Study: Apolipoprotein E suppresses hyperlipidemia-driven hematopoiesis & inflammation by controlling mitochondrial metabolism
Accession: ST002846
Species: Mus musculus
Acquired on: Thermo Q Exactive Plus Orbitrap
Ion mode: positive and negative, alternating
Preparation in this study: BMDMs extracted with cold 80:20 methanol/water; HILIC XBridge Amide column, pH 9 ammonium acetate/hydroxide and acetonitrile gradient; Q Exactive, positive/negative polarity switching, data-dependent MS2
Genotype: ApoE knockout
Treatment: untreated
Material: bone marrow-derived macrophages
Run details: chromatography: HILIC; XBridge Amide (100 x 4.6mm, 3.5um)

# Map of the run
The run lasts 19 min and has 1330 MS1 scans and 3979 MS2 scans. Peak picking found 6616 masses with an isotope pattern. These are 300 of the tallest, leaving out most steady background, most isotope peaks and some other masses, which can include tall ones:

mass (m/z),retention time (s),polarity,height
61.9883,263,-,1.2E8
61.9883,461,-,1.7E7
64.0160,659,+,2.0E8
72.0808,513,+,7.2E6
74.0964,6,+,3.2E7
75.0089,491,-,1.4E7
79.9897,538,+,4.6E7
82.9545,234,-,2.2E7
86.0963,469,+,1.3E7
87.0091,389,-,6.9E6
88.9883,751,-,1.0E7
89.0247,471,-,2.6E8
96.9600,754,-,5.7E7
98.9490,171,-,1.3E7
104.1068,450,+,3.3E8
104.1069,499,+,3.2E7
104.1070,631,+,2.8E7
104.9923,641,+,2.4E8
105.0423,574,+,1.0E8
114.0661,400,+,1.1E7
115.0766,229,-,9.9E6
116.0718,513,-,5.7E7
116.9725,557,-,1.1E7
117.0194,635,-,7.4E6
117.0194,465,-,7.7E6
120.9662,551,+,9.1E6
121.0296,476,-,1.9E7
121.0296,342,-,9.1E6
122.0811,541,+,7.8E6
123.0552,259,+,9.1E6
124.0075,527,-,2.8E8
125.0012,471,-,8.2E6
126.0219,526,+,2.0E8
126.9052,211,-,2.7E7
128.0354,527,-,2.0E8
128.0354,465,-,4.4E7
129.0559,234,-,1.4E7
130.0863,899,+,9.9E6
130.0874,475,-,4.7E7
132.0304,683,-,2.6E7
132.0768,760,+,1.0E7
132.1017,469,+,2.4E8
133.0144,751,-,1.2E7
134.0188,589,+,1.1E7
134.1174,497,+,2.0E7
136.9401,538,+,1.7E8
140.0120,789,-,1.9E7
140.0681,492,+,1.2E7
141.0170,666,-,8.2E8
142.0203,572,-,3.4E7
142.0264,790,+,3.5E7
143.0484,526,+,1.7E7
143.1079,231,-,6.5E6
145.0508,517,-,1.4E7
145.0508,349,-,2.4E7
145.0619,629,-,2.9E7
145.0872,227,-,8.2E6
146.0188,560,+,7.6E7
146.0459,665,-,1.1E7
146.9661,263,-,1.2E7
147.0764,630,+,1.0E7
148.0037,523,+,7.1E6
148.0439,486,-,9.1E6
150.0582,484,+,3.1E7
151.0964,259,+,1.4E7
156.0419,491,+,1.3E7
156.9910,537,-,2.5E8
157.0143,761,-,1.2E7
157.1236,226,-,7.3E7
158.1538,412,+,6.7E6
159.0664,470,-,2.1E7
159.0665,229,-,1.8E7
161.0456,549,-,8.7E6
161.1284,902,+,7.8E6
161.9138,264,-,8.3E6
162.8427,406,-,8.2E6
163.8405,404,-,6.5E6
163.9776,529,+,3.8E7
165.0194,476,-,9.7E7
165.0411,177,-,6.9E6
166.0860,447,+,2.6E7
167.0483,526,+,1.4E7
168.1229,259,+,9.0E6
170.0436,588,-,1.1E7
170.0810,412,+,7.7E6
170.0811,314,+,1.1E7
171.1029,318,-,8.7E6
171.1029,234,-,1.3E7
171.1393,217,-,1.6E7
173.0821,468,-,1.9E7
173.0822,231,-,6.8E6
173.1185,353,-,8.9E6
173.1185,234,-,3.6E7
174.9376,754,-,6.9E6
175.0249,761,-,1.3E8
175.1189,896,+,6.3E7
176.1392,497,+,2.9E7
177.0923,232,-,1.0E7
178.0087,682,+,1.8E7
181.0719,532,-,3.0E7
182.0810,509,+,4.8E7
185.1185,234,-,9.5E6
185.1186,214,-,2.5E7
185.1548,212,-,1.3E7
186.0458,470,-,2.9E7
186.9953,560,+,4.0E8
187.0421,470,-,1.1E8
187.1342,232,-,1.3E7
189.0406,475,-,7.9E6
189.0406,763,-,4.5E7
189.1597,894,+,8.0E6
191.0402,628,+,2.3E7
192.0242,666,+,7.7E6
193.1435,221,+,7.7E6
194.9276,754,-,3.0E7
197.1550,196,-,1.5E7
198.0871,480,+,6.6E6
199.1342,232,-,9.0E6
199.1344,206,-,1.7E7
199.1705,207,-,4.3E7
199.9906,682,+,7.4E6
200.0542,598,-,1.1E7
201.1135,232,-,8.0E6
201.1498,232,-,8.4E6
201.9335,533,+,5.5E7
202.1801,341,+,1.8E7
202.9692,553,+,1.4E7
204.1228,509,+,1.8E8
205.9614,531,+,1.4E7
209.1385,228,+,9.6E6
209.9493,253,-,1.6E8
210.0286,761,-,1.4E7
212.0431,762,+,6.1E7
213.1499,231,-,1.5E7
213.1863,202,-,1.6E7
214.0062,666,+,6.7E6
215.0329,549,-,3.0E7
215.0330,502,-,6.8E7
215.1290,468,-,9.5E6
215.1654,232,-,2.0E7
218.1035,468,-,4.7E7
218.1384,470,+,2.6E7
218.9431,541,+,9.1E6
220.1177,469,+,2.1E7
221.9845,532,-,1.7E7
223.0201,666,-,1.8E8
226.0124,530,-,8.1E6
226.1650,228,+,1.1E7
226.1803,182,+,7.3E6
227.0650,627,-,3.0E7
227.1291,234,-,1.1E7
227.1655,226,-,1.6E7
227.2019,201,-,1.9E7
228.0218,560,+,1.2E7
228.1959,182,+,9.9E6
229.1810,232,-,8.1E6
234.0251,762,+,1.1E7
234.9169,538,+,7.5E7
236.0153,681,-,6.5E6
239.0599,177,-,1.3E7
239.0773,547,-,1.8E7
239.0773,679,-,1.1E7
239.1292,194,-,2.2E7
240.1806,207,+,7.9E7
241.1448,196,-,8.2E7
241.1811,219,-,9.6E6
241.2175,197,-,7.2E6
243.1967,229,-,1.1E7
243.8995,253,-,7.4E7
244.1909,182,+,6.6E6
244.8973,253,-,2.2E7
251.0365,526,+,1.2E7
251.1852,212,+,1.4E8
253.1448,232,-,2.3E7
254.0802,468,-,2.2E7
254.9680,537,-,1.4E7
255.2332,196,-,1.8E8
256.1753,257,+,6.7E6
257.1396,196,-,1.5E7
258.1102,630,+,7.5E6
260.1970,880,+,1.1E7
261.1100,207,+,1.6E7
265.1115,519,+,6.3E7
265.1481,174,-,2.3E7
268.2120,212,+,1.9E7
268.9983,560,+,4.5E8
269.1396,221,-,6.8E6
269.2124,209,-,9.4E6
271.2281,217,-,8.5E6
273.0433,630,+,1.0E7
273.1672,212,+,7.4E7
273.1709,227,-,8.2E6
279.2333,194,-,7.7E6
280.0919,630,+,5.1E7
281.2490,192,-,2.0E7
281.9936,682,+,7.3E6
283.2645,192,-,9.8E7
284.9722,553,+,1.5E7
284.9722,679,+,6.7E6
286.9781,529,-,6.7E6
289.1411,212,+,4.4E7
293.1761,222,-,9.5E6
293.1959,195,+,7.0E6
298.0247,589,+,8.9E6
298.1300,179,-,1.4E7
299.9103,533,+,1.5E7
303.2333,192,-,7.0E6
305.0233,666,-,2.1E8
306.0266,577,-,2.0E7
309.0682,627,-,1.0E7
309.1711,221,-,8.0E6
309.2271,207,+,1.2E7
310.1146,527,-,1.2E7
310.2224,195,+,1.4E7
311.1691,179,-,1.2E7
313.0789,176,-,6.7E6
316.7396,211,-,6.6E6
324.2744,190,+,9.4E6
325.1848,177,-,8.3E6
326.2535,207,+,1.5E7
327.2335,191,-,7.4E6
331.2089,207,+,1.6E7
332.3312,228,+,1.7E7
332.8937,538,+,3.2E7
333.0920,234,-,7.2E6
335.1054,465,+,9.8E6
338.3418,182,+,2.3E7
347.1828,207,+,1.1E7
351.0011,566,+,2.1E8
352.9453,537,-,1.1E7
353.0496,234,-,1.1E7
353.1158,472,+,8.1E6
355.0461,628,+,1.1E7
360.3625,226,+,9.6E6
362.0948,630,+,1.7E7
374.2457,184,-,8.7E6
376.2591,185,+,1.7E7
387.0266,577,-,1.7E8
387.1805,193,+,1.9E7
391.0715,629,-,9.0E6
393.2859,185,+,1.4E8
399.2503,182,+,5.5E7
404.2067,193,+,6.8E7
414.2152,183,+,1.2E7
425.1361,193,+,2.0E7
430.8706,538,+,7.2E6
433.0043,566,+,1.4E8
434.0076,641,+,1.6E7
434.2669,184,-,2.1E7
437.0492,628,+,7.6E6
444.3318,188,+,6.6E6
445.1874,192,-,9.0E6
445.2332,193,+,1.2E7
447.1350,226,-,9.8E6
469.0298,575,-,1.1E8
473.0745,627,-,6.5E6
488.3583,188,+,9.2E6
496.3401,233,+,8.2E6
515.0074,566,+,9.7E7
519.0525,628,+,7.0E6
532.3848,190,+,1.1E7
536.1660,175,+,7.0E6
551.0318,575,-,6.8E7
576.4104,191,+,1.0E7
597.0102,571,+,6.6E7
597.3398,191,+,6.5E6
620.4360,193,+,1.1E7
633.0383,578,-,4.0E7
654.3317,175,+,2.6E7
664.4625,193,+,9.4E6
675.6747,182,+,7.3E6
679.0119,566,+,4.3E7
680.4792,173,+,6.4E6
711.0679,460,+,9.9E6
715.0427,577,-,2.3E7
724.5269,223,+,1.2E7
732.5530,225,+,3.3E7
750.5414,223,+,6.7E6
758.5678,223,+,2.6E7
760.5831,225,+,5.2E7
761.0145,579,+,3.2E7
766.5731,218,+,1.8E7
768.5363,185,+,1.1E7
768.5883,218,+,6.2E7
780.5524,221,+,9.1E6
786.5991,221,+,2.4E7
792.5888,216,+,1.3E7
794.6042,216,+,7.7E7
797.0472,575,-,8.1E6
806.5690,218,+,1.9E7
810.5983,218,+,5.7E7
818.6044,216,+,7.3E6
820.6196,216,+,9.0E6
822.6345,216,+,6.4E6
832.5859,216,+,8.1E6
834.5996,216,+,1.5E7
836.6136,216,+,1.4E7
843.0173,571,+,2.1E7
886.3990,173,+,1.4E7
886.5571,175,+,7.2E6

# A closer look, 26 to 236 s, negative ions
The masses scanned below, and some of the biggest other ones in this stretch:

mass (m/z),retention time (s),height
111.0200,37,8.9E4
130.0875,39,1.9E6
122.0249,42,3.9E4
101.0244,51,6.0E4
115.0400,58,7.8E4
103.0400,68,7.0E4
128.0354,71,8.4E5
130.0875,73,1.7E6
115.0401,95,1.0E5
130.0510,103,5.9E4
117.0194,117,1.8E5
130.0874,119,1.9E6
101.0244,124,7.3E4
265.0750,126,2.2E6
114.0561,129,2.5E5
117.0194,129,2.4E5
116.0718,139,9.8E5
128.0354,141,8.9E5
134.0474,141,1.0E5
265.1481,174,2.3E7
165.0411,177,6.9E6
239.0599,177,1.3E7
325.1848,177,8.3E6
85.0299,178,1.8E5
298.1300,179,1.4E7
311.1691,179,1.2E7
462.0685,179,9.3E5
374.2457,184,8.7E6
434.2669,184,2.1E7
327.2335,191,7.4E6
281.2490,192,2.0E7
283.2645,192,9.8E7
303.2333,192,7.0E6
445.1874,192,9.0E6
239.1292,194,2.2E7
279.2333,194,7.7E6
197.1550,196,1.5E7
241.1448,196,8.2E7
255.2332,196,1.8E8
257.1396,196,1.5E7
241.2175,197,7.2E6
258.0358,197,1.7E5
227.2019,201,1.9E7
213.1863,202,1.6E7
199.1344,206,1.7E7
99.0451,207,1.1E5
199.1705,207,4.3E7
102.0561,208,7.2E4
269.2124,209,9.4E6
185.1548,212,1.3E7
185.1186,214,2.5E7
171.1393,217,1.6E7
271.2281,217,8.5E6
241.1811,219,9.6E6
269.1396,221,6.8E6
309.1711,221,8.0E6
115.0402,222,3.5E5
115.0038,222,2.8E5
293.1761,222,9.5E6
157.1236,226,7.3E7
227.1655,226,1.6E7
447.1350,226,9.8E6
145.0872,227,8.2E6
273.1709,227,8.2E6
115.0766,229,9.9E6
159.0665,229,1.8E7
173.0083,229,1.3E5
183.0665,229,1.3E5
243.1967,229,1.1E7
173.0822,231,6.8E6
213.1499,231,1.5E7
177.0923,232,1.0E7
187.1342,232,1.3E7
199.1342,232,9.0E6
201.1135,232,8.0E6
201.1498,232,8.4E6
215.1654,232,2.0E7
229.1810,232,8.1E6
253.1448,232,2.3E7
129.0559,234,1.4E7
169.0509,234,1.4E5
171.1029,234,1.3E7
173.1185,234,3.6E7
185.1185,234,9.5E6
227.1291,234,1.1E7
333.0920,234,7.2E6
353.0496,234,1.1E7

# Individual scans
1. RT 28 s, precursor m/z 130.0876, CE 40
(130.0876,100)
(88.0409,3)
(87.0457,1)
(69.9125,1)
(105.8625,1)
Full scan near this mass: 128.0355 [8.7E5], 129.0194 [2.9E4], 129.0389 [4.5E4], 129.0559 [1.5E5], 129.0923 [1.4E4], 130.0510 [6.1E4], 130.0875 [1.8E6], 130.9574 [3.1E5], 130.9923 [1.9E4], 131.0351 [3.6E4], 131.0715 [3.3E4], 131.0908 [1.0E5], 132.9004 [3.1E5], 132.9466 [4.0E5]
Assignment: Composition C6H12NO2-; not identified further. Confidence 0.96.
Assigned peaks: m/z 87.0457 C4H7O2- (C2H5N lost); m/z 88.0409 C3H6NO2- (C3H6 lost); m/z 130.0876 C6H12NO2- precursor

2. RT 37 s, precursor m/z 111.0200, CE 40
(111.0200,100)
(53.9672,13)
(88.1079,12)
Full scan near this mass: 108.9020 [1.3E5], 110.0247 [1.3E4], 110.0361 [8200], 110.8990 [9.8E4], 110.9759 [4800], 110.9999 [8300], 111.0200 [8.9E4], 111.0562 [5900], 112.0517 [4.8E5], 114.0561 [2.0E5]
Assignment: Composition C4H3N2O2-; not identified further. This scan alone may not settle the call. The spectrum may be mixed.

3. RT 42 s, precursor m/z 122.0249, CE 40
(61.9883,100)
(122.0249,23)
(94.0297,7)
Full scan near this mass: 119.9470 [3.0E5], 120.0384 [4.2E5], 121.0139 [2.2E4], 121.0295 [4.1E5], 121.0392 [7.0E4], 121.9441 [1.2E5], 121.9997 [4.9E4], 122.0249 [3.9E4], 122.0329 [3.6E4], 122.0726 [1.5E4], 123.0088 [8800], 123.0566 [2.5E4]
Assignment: Ion formula probably C6H4NO2-. Some main peaks are unassigned, so the spectrum may be mixed. The spectrum may be mixed.

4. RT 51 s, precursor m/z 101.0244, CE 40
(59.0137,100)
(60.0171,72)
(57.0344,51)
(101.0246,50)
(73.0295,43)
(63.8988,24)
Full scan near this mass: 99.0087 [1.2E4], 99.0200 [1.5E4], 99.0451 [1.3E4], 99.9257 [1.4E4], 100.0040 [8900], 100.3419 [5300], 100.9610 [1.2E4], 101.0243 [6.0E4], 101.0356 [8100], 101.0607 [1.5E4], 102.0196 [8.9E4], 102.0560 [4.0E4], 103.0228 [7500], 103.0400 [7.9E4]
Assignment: Composition C4H5O3-; not identified further. Confidence 1.00.
Assigned peaks: m/z 57.0344 C3H5O- (CO2 lost); m/z 59.0137 C2H3O2- (C2H2O lost); m/z 73.0295 C3H5O2- (CO lost); m/z 101.0246 C4H5O3- precursor

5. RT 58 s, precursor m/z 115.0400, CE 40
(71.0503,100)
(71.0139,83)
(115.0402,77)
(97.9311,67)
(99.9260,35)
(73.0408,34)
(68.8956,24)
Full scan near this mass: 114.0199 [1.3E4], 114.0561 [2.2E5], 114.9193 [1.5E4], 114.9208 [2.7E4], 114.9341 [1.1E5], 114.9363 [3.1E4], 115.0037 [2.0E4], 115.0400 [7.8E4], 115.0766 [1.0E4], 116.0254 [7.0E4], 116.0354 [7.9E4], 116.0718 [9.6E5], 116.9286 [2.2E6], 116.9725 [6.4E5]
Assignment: Composition C5H7O3-; not identified further. Confidence 1.00.
Assigned peaks: m/z 71.0139 C3H3O2- (C2H4O lost); m/z 71.0503 C4H7O- (CO2 lost); m/z 115.0402 C5H7O3- precursor

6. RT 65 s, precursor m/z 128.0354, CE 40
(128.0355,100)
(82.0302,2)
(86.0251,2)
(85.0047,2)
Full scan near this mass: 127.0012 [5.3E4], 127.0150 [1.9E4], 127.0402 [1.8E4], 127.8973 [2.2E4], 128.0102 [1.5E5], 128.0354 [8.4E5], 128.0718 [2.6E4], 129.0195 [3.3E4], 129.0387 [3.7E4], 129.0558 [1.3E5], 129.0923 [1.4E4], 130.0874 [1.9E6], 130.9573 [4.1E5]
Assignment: Composition C5H6NO3-; not identified further. Confidence 1.00.
Assigned peaks: m/z 82.0302 C4H4NO- (CH2O2 lost); m/z 86.0251 C3H4NO2- (C2H2O lost); m/z 128.0355 C5H6NO3- precursor

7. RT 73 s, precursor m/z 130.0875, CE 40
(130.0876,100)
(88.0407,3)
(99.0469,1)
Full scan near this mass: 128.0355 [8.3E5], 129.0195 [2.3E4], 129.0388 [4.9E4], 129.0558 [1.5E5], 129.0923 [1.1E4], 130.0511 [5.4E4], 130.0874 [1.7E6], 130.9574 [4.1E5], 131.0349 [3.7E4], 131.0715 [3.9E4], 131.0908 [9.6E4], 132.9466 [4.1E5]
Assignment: Composition C6H12NO2-; not identified further. Confidence 0.98.
Assigned peaks: m/z 88.0407 C3H6NO2- (C3H6 lost); m/z 130.0876 C6H12NO2- precursor

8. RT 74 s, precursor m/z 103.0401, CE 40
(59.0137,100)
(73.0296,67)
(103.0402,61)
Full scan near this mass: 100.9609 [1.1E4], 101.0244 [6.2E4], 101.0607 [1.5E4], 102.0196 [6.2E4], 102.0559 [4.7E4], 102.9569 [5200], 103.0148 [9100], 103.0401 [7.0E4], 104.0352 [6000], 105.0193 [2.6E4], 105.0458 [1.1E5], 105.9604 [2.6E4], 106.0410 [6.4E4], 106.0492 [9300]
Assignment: Composition C4H7O3-; not identified further. Confidence 1.00.
Assigned peaks: m/z 59.0137 C2H3O2- (C2H4O lost); m/z 73.0296 C3H5O2- (CH2O lost); m/z 103.0402 C4H7O3- precursor

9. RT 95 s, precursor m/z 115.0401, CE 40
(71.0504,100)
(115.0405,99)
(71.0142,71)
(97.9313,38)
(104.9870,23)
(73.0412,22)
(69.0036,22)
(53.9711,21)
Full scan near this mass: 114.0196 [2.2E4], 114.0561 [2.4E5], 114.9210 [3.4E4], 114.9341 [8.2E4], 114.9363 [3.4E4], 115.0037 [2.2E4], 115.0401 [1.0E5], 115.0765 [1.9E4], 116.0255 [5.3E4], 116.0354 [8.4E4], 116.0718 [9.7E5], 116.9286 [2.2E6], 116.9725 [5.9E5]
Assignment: Composition C5H7O3-; not identified further. Confidence 1.00.
Assigned peaks: m/z 71.0142 C3H3O2- (C2H4O lost); m/z 71.0504 C4H7O- (CO2 lost); m/z 115.0405 C5H7O3- precursor

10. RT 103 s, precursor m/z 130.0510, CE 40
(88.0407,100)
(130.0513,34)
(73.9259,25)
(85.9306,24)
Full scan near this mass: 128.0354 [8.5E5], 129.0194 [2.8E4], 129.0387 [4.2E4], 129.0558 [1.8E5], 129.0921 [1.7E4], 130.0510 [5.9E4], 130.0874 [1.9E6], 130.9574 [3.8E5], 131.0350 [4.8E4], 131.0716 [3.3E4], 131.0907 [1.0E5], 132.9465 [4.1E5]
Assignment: Composition C5H8NO3-; not identified further. Confidence 1.00.
Assigned peaks: m/z 88.0407 C3H6NO2- (C2H2O lost); m/z 130.0513 C5H8NO3- precursor

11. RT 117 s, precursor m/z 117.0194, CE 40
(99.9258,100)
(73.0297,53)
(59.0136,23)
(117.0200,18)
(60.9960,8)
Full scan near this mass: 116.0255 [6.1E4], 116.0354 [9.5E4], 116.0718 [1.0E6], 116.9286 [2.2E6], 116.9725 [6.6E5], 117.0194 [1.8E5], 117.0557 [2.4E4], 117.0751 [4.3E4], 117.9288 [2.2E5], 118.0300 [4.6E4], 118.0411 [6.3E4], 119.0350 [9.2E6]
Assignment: Composition C4H5O4-; not identified further. The spectrum may be mixed.

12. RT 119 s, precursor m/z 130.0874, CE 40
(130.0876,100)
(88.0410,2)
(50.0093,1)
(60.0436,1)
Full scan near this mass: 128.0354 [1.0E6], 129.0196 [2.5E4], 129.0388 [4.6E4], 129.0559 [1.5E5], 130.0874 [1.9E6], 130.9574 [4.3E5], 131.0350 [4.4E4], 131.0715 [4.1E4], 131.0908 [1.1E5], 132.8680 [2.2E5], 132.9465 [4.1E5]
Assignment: Composition C6H12NO2-; not identified further.

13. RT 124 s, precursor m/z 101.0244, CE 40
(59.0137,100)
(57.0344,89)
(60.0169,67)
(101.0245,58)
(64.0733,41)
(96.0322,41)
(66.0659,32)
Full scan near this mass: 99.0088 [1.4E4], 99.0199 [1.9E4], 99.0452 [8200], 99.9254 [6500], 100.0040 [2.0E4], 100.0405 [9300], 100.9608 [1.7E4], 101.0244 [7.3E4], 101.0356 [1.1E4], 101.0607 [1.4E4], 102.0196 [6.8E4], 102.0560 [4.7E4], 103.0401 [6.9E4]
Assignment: Composition C4H5O3-; not identified further. This scan alone may not settle the call. Confidence 0.98.
Assigned peaks: m/z 57.0344 C3H5O- (CO2 lost); m/z 59.0137 C2H3O2- (C2H2O lost); m/z 101.0245 C4H5O3- precursor

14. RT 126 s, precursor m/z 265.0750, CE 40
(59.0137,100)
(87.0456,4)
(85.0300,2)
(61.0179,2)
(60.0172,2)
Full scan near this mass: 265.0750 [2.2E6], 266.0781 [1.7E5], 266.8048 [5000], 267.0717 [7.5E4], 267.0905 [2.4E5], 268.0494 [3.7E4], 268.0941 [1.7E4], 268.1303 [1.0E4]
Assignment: By mass alone: 59.0137 C2H3O2-. Ranked ion formulas (unconfirmed): C10H17O6S- 0.81. Top candidate: [M-H]- of C10H18O6S.

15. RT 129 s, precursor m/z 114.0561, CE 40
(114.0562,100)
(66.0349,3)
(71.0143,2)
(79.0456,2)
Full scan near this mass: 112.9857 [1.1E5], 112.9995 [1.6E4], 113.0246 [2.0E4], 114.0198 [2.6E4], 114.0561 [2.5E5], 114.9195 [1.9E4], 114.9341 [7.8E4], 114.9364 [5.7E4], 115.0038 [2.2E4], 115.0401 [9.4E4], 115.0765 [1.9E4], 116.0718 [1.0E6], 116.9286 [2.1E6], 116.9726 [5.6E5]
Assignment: Ion C5H8NO2-, likely [M-H]- of C5H9NO2; structure open. Confidence 0.80.
Assigned peaks: m/z 66.0349 C4H4N- (CH4O2 lost); m/z 71.0143 C3H3O2- (C2H5N lost); m/z 114.0562 C5H8NO2- precursor

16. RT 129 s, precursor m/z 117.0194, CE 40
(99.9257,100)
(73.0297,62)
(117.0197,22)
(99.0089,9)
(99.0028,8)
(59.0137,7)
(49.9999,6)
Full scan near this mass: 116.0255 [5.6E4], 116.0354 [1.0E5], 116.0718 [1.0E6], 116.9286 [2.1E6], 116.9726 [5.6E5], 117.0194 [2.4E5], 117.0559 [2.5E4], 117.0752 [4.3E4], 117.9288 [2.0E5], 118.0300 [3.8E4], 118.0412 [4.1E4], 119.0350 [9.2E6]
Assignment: Composition C4H5O4-; not identified further. The spectrum may be mixed.

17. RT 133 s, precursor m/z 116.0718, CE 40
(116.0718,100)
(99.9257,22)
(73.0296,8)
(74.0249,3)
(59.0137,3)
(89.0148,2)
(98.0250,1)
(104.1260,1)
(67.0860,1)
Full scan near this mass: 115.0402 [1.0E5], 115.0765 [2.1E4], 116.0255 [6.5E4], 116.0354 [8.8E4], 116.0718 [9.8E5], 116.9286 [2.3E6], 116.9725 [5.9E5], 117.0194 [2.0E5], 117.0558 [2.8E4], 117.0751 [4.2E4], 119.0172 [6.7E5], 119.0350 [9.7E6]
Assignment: Composition C5H10NO2-; not identified further.

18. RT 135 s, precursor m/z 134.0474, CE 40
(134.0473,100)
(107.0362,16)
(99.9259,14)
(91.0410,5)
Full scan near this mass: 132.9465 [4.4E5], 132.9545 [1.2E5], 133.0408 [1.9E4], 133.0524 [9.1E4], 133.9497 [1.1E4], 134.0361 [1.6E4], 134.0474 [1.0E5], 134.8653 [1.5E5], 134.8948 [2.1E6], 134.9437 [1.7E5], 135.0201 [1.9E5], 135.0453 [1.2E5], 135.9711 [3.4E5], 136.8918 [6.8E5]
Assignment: Composition C5H4N5-; not identified further.

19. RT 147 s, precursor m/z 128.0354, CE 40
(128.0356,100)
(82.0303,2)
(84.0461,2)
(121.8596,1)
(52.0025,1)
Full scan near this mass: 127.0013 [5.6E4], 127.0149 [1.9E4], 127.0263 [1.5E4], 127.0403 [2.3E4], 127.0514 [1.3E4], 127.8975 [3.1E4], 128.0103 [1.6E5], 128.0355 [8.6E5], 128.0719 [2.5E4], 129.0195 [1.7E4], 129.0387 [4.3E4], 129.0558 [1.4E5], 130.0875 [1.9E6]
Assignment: Composition C5H6NO3-; not identified further. Confidence 1.00.
Assigned peaks: m/z 82.0303 C4H4NO- (CH2O2 lost); m/z 84.0461 C4H6NO- (CO2 lost); m/z 128.0356 C5H6NO3- precursor

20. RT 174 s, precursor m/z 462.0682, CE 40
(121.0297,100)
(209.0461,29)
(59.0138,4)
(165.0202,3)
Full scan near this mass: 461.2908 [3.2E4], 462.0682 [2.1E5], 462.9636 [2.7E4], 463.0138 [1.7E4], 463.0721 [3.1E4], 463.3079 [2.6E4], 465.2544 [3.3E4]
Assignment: Ranked ion formulas (unconfirmed): C21H20NO7S2- 0.39.

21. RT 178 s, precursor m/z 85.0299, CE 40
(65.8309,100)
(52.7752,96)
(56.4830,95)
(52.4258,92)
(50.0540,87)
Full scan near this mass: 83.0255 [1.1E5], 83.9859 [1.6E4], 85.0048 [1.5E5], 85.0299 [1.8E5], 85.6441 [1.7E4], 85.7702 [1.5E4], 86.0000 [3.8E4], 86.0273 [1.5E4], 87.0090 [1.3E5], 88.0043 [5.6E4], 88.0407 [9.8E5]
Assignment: Ion formula probably C4H5O2-. Another ion of the same compound would help confirm this. Some main peaks are unassigned, so the spectrum may be mixed.

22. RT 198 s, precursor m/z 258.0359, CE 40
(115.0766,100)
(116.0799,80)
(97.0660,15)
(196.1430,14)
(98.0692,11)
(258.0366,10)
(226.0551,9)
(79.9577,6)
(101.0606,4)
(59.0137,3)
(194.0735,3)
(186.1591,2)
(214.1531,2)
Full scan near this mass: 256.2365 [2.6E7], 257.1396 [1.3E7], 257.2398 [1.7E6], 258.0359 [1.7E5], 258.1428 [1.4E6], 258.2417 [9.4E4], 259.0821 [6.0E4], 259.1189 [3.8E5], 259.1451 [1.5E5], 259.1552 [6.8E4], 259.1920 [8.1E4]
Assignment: No annotation. The spectrum may be mixed.

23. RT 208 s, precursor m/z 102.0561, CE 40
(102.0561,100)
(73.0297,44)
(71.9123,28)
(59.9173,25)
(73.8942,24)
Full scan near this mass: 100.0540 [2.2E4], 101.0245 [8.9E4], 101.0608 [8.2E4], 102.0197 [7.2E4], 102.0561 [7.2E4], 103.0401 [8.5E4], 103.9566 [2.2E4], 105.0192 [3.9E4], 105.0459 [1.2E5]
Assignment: Ion C4H8NO2-, likely [M-H]- of C4H9NO2; structure open. The spectrum may be mixed.

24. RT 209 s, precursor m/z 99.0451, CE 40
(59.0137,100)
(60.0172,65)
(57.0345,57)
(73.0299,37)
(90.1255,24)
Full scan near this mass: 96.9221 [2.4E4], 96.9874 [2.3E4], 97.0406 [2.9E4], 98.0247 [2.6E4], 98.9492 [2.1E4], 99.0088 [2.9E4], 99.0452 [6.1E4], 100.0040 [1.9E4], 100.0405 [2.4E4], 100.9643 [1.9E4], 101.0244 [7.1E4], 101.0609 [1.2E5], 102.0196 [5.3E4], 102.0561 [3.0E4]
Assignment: Ion C5H7O2-, likely [M-H]- of C5H8O2; structure open. Confidence 0.88.
Assigned peaks: m/z 57.0345 C3H5O- (C2H2O lost); m/z 59.0137 C2H3O2- (C3H4 lost); m/z 73.0299 C3H5O2- (C2H2 lost)
Chance of each structure for C5H8O2 [M-H]-: Methyl methacrylate, C=C(C)C(=O)OC, p=17%; Allyl acetate, C=CCOC(C)=O, p=9%; CCC(=O)C(C)=O, p=8%; Isopropenyl acetate, C=C(C)OC(C)=O, p=5%; Gamma-Valerolactone, CC1CCC(=O)O1, p=4%; not listed, p=57%

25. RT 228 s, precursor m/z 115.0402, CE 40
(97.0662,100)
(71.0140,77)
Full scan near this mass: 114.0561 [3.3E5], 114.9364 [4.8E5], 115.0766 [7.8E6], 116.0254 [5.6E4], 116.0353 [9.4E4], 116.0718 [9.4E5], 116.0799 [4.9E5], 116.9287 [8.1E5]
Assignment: Composition C5H7O3-; not identified further. This scan alone may not settle the call. The spectrum may be mixed.

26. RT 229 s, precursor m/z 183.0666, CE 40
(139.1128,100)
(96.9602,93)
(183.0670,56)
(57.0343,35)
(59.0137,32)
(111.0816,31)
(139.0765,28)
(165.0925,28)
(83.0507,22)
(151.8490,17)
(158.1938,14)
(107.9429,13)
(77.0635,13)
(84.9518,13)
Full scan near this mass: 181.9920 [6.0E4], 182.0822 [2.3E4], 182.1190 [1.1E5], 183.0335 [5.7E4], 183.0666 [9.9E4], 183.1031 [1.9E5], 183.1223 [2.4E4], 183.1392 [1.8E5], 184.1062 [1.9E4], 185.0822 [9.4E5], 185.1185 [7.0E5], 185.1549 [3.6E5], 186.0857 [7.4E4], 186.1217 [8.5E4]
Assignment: Ion formula probably C9H11O4-. This scan alone may not settle the call. The spectrum may be mixed.

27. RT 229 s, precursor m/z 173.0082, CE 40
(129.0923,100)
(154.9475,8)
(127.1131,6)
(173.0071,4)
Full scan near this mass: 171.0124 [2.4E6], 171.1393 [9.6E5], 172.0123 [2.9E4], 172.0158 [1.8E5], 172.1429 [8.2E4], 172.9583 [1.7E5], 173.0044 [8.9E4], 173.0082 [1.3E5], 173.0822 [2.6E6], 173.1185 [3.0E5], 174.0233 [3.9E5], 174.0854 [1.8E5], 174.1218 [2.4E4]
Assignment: Not annotated. The spectrum may be mixed.

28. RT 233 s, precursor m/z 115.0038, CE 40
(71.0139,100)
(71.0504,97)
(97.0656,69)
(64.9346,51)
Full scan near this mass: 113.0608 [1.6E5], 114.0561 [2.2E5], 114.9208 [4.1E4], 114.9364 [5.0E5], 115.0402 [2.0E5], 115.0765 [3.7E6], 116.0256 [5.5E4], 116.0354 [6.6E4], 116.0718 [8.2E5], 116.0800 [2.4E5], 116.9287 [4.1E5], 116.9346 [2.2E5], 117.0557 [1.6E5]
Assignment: Ion C4H3O4-, likely [M-H]- of C4H4O4; structure open. The spectrum may be mixed.

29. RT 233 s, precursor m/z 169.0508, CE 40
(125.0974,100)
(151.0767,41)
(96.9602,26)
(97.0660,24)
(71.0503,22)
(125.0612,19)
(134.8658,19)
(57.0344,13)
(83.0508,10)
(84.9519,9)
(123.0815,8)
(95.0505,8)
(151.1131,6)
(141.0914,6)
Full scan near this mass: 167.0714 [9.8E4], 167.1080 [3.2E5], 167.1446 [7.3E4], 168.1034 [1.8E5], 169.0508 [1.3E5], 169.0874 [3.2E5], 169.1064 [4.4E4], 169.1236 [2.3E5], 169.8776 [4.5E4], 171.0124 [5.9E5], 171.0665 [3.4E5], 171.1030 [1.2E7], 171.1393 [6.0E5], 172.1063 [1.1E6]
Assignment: Ion formula probably C8H9O4-. The spectrum may be mixed.

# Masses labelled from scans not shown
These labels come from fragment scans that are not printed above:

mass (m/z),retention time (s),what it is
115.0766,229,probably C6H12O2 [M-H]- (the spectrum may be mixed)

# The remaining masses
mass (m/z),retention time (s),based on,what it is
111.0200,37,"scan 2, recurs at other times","probably C4H3N2O2- (the spectrum may be mixed) (perhaps background, or a peak's tail)"
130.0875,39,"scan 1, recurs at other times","C6H12NO2- (perhaps background, or a peak's tail)"
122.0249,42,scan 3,tentatively C6H4NO2- (the spectrum may be mixed)
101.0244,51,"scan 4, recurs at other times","C4H5O3- (perhaps background, or a peak's tail)"
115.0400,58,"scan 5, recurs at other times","C5H7O3- (perhaps background, or a peak's tail)"
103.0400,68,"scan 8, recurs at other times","C4H7O3- (perhaps background, or a peak's tail)"
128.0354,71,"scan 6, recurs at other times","C5H6NO3- (perhaps background, or a peak's tail)"
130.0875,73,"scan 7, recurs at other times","C6H12NO2- (perhaps background, or a peak's tail)"
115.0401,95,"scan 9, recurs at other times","C5H7O3- (perhaps background, or a peak's tail)"
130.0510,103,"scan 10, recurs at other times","C5H8NO3- (perhaps background, or a peak's tail)"
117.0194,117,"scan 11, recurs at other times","probably C4H5O4- (the spectrum may be mixed) (perhaps background, or a peak's tail)"
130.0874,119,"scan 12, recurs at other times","probably C6H12NO2- (perhaps background, or a peak's tail)"
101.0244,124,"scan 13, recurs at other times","probably C4H5O3- (perhaps background, or a peak's tail)"
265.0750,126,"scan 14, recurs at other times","unknown (perhaps background, or a peak's tail)"
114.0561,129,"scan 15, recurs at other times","probably C5H9NO2 [M-H]- (perhaps background, or a peak's tail)"
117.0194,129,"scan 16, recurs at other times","probably C4H5O4- (the spectrum may be mixed) (perhaps background, or a peak's tail)"
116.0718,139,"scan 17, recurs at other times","probably C5H10NO2- (perhaps background, or a peak's tail)"
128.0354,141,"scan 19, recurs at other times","C5H6NO3- (perhaps background, or a peak's tail)"
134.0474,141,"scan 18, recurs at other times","probably C5H4N5- (perhaps background, or a peak's tail)"
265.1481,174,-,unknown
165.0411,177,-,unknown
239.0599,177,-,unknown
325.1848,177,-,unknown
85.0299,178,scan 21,tentatively C4H5O2- (the spectrum may be mixed)
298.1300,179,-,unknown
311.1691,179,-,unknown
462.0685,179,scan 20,unknown
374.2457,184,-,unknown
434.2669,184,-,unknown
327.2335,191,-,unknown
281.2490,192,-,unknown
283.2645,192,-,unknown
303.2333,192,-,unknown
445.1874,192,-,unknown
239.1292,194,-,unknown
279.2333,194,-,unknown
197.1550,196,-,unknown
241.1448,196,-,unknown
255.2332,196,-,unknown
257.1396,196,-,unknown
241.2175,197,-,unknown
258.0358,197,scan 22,unknown
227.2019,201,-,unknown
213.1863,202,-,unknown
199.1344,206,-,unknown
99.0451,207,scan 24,probably C5H8O2 [M-H]-
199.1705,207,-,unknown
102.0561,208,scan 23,probably C4H9NO2 [M-H]- (the spectrum may be mixed)
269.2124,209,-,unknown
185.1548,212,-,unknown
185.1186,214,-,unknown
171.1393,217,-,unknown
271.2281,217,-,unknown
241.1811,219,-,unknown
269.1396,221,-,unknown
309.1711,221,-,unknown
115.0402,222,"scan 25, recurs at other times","probably C5H7O3- (the spectrum may be mixed) (perhaps background, or a peak's tail)"
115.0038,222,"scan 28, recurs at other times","probably C4H4O4 [M-H]- (the spectrum may be mixed) (perhaps background, or a peak's tail)"
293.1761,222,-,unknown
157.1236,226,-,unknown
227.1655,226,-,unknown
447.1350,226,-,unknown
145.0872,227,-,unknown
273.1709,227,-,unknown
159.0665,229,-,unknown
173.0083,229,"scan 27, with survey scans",probably an isotope peak of 171.0124
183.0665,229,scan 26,tentatively C9H11O4- (the spectrum may be mixed)
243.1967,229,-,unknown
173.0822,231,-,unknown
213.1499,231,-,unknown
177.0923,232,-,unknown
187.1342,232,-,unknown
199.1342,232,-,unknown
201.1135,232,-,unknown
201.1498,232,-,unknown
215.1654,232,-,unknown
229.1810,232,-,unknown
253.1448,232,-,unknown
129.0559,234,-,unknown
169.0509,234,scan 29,tentatively C8H9O4- (the spectrum may be mixed)
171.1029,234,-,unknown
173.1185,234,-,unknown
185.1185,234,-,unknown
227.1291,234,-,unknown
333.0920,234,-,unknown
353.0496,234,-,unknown